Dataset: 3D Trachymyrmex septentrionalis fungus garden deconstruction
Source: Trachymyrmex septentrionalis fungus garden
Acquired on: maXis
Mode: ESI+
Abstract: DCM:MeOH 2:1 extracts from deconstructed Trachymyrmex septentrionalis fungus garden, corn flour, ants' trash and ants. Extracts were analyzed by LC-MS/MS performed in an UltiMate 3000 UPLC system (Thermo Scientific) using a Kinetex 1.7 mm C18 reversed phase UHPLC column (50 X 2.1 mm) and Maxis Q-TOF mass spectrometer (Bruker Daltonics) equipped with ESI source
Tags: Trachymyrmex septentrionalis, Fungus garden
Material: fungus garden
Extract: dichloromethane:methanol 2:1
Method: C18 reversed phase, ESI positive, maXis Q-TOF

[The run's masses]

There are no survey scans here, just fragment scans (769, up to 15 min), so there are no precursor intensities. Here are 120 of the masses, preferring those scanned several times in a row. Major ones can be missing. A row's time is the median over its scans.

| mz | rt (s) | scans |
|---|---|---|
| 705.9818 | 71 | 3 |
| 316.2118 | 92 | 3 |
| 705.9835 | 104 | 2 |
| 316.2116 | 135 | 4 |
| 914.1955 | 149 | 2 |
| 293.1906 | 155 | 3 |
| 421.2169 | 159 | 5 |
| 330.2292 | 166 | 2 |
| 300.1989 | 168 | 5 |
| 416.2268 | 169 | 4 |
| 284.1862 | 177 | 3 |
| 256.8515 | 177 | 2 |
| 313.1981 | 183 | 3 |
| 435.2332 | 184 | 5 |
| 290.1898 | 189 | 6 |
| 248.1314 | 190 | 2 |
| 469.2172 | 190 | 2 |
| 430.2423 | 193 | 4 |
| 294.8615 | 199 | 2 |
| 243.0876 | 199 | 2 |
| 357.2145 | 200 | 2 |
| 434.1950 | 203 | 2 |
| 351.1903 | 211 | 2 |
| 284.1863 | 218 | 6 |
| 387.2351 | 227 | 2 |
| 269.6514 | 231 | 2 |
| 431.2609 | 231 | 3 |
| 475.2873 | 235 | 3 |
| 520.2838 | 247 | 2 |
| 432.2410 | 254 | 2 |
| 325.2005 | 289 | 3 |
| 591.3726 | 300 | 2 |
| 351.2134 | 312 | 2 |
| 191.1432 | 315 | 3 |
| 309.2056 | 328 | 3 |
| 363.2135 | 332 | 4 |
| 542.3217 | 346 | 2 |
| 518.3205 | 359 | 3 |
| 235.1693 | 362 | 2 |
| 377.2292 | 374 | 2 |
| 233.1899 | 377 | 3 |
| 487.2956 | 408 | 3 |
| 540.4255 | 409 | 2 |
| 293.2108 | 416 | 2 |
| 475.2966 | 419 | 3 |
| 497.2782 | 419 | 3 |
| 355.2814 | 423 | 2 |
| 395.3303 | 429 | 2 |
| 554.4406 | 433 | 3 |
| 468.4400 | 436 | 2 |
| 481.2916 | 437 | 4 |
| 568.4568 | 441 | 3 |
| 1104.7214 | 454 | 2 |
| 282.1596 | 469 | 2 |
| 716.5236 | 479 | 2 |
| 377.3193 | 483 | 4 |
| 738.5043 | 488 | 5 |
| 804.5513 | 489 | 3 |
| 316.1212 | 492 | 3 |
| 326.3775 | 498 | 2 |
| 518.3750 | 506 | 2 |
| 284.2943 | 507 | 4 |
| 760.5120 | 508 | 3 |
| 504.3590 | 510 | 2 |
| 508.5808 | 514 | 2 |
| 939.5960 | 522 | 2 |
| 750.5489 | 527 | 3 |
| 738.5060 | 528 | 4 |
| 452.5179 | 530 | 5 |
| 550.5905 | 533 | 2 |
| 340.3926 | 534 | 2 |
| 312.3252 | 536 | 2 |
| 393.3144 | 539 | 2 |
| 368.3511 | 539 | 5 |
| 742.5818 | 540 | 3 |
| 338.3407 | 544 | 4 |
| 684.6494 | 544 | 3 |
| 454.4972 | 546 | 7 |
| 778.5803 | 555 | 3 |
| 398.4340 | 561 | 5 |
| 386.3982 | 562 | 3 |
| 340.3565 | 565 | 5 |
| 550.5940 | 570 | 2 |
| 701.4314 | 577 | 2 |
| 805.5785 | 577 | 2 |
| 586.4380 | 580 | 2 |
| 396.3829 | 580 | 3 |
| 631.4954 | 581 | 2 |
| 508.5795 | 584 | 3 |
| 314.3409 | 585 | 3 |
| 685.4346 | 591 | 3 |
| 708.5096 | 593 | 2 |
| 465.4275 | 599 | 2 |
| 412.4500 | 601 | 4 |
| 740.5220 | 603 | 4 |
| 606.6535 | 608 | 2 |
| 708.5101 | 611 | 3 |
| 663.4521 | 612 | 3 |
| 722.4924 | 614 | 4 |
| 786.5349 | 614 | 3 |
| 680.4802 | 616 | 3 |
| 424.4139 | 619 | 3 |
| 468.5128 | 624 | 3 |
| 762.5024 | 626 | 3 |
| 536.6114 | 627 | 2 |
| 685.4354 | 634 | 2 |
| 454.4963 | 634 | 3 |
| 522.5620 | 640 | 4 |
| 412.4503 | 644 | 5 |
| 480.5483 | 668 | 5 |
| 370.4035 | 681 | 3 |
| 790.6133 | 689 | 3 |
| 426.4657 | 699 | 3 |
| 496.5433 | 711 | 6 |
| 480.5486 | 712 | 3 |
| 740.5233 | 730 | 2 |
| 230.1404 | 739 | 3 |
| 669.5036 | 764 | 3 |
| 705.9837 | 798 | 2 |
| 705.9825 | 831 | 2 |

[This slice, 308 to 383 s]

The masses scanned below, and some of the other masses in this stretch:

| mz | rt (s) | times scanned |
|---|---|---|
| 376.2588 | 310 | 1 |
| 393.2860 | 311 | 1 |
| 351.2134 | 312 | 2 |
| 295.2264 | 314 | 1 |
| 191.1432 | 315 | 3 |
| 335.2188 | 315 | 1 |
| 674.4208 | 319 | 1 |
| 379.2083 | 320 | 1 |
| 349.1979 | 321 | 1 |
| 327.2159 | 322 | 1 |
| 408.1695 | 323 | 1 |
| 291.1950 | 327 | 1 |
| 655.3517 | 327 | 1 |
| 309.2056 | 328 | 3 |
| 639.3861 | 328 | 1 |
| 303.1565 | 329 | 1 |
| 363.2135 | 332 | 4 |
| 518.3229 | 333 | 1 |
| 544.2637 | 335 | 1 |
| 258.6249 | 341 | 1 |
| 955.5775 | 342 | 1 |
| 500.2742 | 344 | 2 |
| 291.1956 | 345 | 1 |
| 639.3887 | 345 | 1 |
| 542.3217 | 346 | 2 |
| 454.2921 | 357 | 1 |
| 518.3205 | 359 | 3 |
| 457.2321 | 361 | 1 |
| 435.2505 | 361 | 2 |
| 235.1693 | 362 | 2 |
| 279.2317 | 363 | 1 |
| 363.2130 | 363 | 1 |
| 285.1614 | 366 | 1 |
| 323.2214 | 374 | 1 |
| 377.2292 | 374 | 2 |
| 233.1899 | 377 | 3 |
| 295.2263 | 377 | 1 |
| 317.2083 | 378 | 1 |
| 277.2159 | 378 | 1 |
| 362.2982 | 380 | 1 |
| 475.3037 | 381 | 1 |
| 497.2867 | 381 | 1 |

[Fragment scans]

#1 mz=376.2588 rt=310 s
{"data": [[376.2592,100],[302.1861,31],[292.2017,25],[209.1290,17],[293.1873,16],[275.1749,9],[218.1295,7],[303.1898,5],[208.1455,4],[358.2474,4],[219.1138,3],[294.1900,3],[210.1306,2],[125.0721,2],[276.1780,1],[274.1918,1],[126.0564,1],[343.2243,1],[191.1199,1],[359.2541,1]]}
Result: The ion is C21H34N3O3+. Confidence 0.94. Likely class: Benzene and substituted derivatives.
Peaks:
  376.2592 = C21H34N3O3+ precursor
  302.1861 = C17H24N3O2+ (C4H10O lost)
  293.1873 = C16H25N2O3+ (C5H9N lost)
  292.2017 = C16H26N3O2+ (C5H8O lost)
  275.1749 = C16H23N2O2+
  219.1138 = C12H15N2O2+
  218.1295 = C12H16N3O+
  209.1290 = C11H17N2O2+
  208.1455 = C11H18N3O+
  125.0721 = C6H9N2O+

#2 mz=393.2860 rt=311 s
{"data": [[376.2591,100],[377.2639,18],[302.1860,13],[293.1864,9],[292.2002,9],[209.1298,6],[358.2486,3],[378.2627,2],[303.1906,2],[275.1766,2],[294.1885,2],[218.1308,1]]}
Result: Tentatively CC(C)(C)C(=O)Nc1cc(NC(=O)C(C)(C)C)cc(NC(=O)C(C)(C)C)c1 (C21H33N3O3, [M+NH4]+). Confidence 0.67. Likely class: Benzene and substituted derivatives.
Peaks:
  376.2591 = C21H34N3O3+ (NH3 lost)
  293.1864 = C16H25N2O3+
  209.1298 = C11H17N2O2+
Ranked candidates for C21H33N3O3 [M+NH4]+:
  CC(C)(C)C(=O)Nc1cc(NC(=O)C(C)(C)C)cc(NC(=O)C(C)(C)C)c1 67%
  N-[3,5-bis(2-methylbutanoylamino)phenyl]-2-methylbutanamide, CCC(C)C(=O)Nc1cc(NC(=O)C(C)CC)cc(NC(=O)C(C)CC)c1 5%
  something else 28%

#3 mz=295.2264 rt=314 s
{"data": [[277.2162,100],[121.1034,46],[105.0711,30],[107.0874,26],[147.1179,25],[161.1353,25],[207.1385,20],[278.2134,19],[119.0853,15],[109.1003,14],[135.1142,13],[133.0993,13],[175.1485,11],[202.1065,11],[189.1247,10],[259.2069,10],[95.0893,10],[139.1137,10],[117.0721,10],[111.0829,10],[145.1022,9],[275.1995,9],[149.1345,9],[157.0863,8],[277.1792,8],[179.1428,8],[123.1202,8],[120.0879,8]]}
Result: The ion is C18H31O3+. Confidence 1.00.
Peaks:
  277.2162 = C18H29O2+ (H2O lost)
  259.2069 = C18H27O+ (2 H2O lost)
  207.1385 = C13H19O2+ (C5H12O lost)
  179.1428 = C12H19O+
  175.1485 = C13H19+
  157.0863 = C8H13O3+
  147.1179 = C11H15+
  145.1022 = C11H13+
  119.0853 = C9H11+
  105.0711 = C8H9+

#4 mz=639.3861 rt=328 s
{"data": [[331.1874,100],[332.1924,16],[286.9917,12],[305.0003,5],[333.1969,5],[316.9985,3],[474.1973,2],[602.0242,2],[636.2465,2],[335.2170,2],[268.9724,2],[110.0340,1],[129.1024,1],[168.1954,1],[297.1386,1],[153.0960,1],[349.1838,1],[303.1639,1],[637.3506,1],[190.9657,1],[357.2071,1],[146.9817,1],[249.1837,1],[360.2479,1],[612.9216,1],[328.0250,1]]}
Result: Tentative composition C36H56NaO8+. A better scan would help confirm this. Confidence 0.85.
Peaks:
  331.1874 = C18H28NaO4+

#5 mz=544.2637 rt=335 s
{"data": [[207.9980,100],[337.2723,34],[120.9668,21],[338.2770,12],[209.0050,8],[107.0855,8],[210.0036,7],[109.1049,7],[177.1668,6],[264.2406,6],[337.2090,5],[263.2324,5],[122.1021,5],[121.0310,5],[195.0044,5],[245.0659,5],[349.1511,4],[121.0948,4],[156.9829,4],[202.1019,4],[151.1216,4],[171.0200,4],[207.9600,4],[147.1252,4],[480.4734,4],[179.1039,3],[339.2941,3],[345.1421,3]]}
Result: Probably LPS 18:2, C24H44NO9P, as [M+Na]+. Confidence 0.72.
Peaks:
  337.2723 = C19H38NaO3+
  209.0050 = C7H6NaO6+
  207.9980 = C3H8NNaO6P+
  195.0044 = C3H9NaO6P+
  107.0855 = C8H11+

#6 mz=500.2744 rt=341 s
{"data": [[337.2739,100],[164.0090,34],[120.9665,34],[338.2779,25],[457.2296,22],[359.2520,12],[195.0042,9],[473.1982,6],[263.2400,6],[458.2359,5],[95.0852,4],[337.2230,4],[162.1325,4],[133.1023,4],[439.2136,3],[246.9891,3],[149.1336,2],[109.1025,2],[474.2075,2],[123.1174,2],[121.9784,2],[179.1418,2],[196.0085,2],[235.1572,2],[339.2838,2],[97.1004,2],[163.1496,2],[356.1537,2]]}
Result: [M+Na]+ of LPE 18:2, C23H44NO7P. Confidence 0.90.
Peaks:
  195.0042 = C3H9NaO6P+
  164.0090 = C2H8NNaO4P+
  95.0852 = C7H11+

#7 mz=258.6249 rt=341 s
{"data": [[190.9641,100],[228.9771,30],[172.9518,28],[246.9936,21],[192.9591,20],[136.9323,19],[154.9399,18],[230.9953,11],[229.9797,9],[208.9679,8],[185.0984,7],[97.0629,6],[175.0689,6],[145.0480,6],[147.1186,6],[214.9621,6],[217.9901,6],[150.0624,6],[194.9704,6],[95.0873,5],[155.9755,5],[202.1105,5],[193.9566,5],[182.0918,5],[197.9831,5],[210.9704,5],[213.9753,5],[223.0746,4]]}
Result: Likely inorganic or metal-containing ion. Confidence 0.80.

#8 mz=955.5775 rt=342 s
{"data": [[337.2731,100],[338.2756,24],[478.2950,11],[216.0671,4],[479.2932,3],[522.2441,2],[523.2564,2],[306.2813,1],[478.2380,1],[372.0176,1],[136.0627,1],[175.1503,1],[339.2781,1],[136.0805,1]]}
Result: Comes out with scan 6, and the two masses fit one molecule, C23H44NO7P, as [M+Na]+ there and [2M+H]+ here. That would make the ion C46H89N2O14P2+.

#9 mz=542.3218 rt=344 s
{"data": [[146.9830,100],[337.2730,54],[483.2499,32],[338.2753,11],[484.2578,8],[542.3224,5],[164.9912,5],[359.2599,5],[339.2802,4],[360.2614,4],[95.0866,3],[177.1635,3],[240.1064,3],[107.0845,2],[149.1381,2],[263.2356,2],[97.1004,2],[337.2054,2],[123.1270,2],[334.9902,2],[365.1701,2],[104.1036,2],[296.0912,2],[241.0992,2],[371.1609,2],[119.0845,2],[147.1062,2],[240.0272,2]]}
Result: Likely formula C26H50NO7P ([M+Na]+, ion C26H50NNaO7P+). Confidence 0.97. Likely class: Glycerophospholipids.
Peaks:
  542.3224 = C26H50NNaO7P+ precursor
  483.2499 = C23H41NaO7P+ (C3H9N lost)
  359.2599 = C23H35O3+
  146.9830 = C2H5NaO4P+

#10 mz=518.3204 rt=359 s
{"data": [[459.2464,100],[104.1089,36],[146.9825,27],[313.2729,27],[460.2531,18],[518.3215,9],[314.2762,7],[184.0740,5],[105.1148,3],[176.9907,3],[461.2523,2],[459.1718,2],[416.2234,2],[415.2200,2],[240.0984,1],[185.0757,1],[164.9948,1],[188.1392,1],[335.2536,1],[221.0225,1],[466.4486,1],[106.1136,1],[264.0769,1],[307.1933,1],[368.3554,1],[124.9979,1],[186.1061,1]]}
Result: The ion is C24H50NNaO7P+. A better scan would help confirm this.

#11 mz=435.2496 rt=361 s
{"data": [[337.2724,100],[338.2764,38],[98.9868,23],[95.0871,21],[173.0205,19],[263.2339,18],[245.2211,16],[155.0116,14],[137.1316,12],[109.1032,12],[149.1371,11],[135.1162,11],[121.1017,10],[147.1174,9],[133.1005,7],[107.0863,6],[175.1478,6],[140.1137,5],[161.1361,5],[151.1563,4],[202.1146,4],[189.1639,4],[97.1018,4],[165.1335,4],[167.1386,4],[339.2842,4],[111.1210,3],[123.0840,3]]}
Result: The ion is C21H40O7P+. A better scan would help confirm this.

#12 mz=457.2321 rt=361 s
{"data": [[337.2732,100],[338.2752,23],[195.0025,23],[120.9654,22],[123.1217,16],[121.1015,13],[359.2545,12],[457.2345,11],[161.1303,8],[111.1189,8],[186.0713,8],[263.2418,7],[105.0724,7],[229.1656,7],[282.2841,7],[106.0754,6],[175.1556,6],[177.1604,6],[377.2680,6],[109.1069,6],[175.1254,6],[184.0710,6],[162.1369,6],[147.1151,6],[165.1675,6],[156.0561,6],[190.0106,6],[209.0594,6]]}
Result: Probably LPA 18:2, C21H39O7P, as [M+Na]+. Confidence 0.75.
Peaks:
  457.2345 = C21H39NaO7P+ precursor
  377.2680 = C21H38NaO4+ (HPO3 lost)
  359.2545 = C21H36NaO3+ (H3PO4 lost)
  337.2732 = C19H38NaO3+
  195.0025 = C3H9NaO6P+
  121.1015 = C9H13+

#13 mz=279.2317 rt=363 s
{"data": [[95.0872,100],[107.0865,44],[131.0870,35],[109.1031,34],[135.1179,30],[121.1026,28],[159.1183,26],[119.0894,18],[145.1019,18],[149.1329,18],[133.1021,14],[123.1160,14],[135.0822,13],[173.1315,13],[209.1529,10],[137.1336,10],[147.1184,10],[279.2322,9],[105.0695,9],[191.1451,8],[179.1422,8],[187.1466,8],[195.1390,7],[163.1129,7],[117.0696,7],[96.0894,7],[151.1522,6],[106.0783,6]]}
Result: The ion is C18H31O2+.

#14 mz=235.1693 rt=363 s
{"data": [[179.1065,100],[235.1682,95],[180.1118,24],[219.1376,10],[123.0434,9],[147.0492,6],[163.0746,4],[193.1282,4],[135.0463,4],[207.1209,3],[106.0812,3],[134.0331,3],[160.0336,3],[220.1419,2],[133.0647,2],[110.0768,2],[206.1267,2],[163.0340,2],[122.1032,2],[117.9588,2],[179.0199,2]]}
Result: Precursor loses C4H8 to 179.1065. Tentative formulas, best first: C15H23O2+ 0.40. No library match.

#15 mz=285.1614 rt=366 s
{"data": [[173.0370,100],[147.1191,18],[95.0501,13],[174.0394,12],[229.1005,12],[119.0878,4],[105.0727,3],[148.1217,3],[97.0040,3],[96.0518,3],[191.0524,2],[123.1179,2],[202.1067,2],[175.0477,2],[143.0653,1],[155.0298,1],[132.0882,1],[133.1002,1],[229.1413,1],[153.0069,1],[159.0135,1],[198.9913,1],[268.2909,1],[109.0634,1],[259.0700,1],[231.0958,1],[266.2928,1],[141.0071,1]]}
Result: Likely formula C15H25O3P ([M+H]+, ion C15H26O3P+). A better scan would help confirm this. Confidence 0.78.
Peaks:
  229.1005 = C11H18O3P+ (C4H8 lost)
  173.0370 = C7H10O3P+

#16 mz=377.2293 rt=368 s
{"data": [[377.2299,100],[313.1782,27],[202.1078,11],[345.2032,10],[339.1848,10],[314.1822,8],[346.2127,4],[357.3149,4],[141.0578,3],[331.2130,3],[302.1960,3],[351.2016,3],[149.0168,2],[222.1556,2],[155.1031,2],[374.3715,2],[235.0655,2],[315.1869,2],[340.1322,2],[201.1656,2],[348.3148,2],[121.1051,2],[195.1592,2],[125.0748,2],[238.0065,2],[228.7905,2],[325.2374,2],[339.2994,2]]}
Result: Tentative composition C20H34NaO5+. A better scan would help confirm this. Confidence 0.83.
Peaks:
  377.2299 = C20H34NaO5+ precursor
  346.2127 = C19H31NaO4+•
  345.2032 = C19H30NaO4+ (CH4O lost)
  201.1656 = C15H21+

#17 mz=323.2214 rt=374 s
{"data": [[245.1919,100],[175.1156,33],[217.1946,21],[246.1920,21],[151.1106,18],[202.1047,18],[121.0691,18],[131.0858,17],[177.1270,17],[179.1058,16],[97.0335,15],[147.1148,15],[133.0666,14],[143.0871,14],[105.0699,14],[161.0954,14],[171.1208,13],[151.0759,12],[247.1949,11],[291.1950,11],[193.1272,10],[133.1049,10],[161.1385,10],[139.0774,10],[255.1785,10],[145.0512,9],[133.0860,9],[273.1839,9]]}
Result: Tentative composition C19H31O4+.

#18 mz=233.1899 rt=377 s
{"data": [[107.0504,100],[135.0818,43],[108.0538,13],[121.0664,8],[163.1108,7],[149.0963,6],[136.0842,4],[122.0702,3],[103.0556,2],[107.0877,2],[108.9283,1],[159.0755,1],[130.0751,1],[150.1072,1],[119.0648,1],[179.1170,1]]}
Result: Tentative composition C16H25O+. The call may need more than this one scan. Confidence 0.74.
Peaks:
  149.0963 = C10H13O+ (C6H12 lost)
  135.0818 = C9H11O+ (C7H14 lost)
  107.0504 = C7H7O+

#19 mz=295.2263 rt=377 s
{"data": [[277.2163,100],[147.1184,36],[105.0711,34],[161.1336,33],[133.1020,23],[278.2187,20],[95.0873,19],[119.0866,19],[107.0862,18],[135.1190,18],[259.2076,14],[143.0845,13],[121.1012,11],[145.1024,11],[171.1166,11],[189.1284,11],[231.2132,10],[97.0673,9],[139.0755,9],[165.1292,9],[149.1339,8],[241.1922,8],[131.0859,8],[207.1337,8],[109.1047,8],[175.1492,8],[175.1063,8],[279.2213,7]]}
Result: Level 3: related to FA 18:2;O, with -H2 (-2.0157 Da). That gives C18H30O3 ([M+H]+). The scaffold is a hypothesis.
Peaks:
  277.2163 = C18H29O2+ (H2O lost)
  259.2076 = C18H27O+ (2 H2O lost)
  175.1492 = C13H19+
  161.1336 = C12H17+
  149.1339 = C11H17+
  147.1184 = C11H15+
  145.1024 = C11H13+
  139.0755 = C8H11O2+
  133.1020 = C10H13+
  131.0859 = C10H11+
  121.1012 = C9H13+
  119.0866 = C9H11+
  107.0862 = C8H11+
  105.0711 = C8H9+

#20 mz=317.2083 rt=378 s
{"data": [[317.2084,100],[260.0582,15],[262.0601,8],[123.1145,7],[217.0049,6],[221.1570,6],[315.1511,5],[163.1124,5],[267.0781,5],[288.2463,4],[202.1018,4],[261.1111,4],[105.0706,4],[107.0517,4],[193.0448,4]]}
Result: Elutes with scan 19, and together they fit one molecule, C18H30O3, as [M+H]+ there and [M+Na]+ here. That would make the ion C18H30NaO3+.

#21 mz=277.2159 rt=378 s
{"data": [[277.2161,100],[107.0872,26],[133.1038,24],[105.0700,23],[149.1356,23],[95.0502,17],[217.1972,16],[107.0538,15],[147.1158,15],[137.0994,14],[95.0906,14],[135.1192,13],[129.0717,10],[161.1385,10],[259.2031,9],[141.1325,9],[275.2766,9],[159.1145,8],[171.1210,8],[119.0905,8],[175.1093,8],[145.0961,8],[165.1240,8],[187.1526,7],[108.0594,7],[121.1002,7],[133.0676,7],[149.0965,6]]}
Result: Appears at about the same time as scan 19, and the two masses fit one molecule, C18H30O3, as [M+H]+ there and [M+H-H2O]+ here. The ion is then C18H29O2+.

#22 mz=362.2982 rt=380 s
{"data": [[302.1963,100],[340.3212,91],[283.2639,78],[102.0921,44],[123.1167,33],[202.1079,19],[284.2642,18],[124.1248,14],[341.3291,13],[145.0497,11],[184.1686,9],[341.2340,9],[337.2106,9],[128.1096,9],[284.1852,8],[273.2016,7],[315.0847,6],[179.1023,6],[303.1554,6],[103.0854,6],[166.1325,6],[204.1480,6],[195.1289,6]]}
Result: Low-mass fragments fit 123.1167 C9H15+, 102.0921 C5H12NO+. No confident formula. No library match.

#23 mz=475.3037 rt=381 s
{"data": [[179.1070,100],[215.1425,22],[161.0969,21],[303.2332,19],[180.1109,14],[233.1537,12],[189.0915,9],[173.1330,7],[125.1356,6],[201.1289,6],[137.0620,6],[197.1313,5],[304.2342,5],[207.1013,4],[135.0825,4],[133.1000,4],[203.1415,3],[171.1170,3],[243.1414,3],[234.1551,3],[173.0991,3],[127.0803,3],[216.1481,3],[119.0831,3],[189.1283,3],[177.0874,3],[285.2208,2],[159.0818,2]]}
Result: Tentative composition C28H43O6+. Confidence 0.80.
Peaks:
  303.2332 = C20H31O2+
  233.1537 = C15H21O2+
  215.1425 = C15H19O+
  207.1013 = C12H15O3+
  201.1289 = C14H17O+
  189.0915 = C12H13O2+
  179.1070 = C11H15O2+
  173.1330 = C13H17+
  161.0969 = C11H13O+

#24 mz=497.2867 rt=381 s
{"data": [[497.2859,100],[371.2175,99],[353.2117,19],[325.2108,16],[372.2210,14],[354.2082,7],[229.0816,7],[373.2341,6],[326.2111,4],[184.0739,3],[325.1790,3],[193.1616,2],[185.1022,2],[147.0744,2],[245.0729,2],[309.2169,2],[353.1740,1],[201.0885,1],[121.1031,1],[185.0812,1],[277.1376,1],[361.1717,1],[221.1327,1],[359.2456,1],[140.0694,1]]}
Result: Tentative composition C28H42NaO6+. Another ion of the same compound would help confirm this.

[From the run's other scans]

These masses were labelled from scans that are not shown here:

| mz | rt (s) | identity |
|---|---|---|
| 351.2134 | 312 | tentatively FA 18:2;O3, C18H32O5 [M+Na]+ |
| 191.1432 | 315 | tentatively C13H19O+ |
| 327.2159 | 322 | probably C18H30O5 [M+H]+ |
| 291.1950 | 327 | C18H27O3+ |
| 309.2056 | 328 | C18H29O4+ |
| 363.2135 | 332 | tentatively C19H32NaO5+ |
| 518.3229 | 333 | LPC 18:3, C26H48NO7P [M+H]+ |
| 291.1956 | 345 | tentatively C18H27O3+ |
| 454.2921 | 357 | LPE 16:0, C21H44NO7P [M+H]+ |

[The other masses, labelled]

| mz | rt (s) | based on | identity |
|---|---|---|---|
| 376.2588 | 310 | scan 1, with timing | probably [M+H]+ of the molecule that gives 393.2860 (C21H33N3O3), usually a lab contaminant |
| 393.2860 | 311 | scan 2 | tentatively CC(C)(C)C(=O)Nc1cc(NC(=O)C(C)(C)C)cc(NC(=O)C(C)(C)C)c1, C21H33N3O3 [M+NH4]+, usually a lab contaminant |
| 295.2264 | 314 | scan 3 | C18H31O3+ |
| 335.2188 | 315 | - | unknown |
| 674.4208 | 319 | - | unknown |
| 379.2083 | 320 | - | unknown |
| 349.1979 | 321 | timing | probably [M+Na]+ of the molecule that gives 327.2159 (C18H30O5) |
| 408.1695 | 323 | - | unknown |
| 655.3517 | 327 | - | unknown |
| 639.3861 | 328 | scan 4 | tentatively C36H56NaO8+ |
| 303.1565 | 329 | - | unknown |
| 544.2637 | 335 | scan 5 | likely LPS 18:2, C24H44NO9P [M+Na]+ |
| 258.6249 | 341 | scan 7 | probably an inorganic or metal-containing ion |
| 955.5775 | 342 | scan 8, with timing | probably [2M+H]+ of the molecule that gives 500.2742 (LPE 18:2) |
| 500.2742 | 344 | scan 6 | LPE 18:2, C23H44NO7P [M+Na]+ |
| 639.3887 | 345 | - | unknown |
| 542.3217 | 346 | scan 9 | probably C26H50NO7P [M+Na]+ |
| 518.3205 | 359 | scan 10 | probably C24H50NNaO7P+ |
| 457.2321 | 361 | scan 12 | likely LPA 18:2, C21H39O7P [M+Na]+ |
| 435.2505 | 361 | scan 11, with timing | probably [M+H]+ of the molecule that gives 457.2321 (likely LPA 18:2) |
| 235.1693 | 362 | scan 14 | unknown |
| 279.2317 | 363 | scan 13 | probably C18H31O2+ |
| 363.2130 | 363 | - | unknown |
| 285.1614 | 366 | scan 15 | probably C15H25O3P [M+H]+ |
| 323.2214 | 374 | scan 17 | tentatively C19H31O4+ |
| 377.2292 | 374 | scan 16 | tentatively C20H34NaO5+ |
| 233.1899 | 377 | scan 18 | tentatively C16H25O+ |
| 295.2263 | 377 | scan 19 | probably C18H30O3 [M+H]+ |
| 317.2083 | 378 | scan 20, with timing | probably [M+Na]+ of the molecule that gives 295.2263 (C18H30O3) |
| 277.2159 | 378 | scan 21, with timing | probably [M+H-H2O]+ of the molecule that gives 295.2263 (C18H30O3) |
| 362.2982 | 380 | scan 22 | unknown |
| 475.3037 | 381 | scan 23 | tentatively C28H43O6+ |
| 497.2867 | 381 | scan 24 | tentatively C28H42NaO6+ |

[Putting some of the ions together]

- At 311 s, 2 masses probably come from one molecule, tentatively CC(C)(C)C(=O)Nc1cc(NC(=O)C(C)(C)C)cc(NC(=O)C(C)(C)C)c1 (C21H33N3O3), usually a lab contaminant: 393.2860 [M+NH4]+ and 376.2588 [M+H]+.
- At 322 s, 2 masses probably come from one molecule, C18H30O5: 327.2159 [M+H]+ and 349.1979 [M+Na]+.
- At 344 s, 2 masses probably come from one molecule, LPE 18:2 (C23H44NO7P): 500.2742 [M+Na]+ and 955.5775 [2M+H]+.
- At 361 s, 2 masses probably come from one molecule, likely LPA 18:2 (C21H39O7P): 457.2321 [M+Na]+ and 435.2505 [M+H]+.
- At 377 s, 3 masses probably come from one molecule, C18H30O3: 295.2263 [M+H]+, 317.2083 [M+Na]+ and 277.2159 [M+H-H2O]+.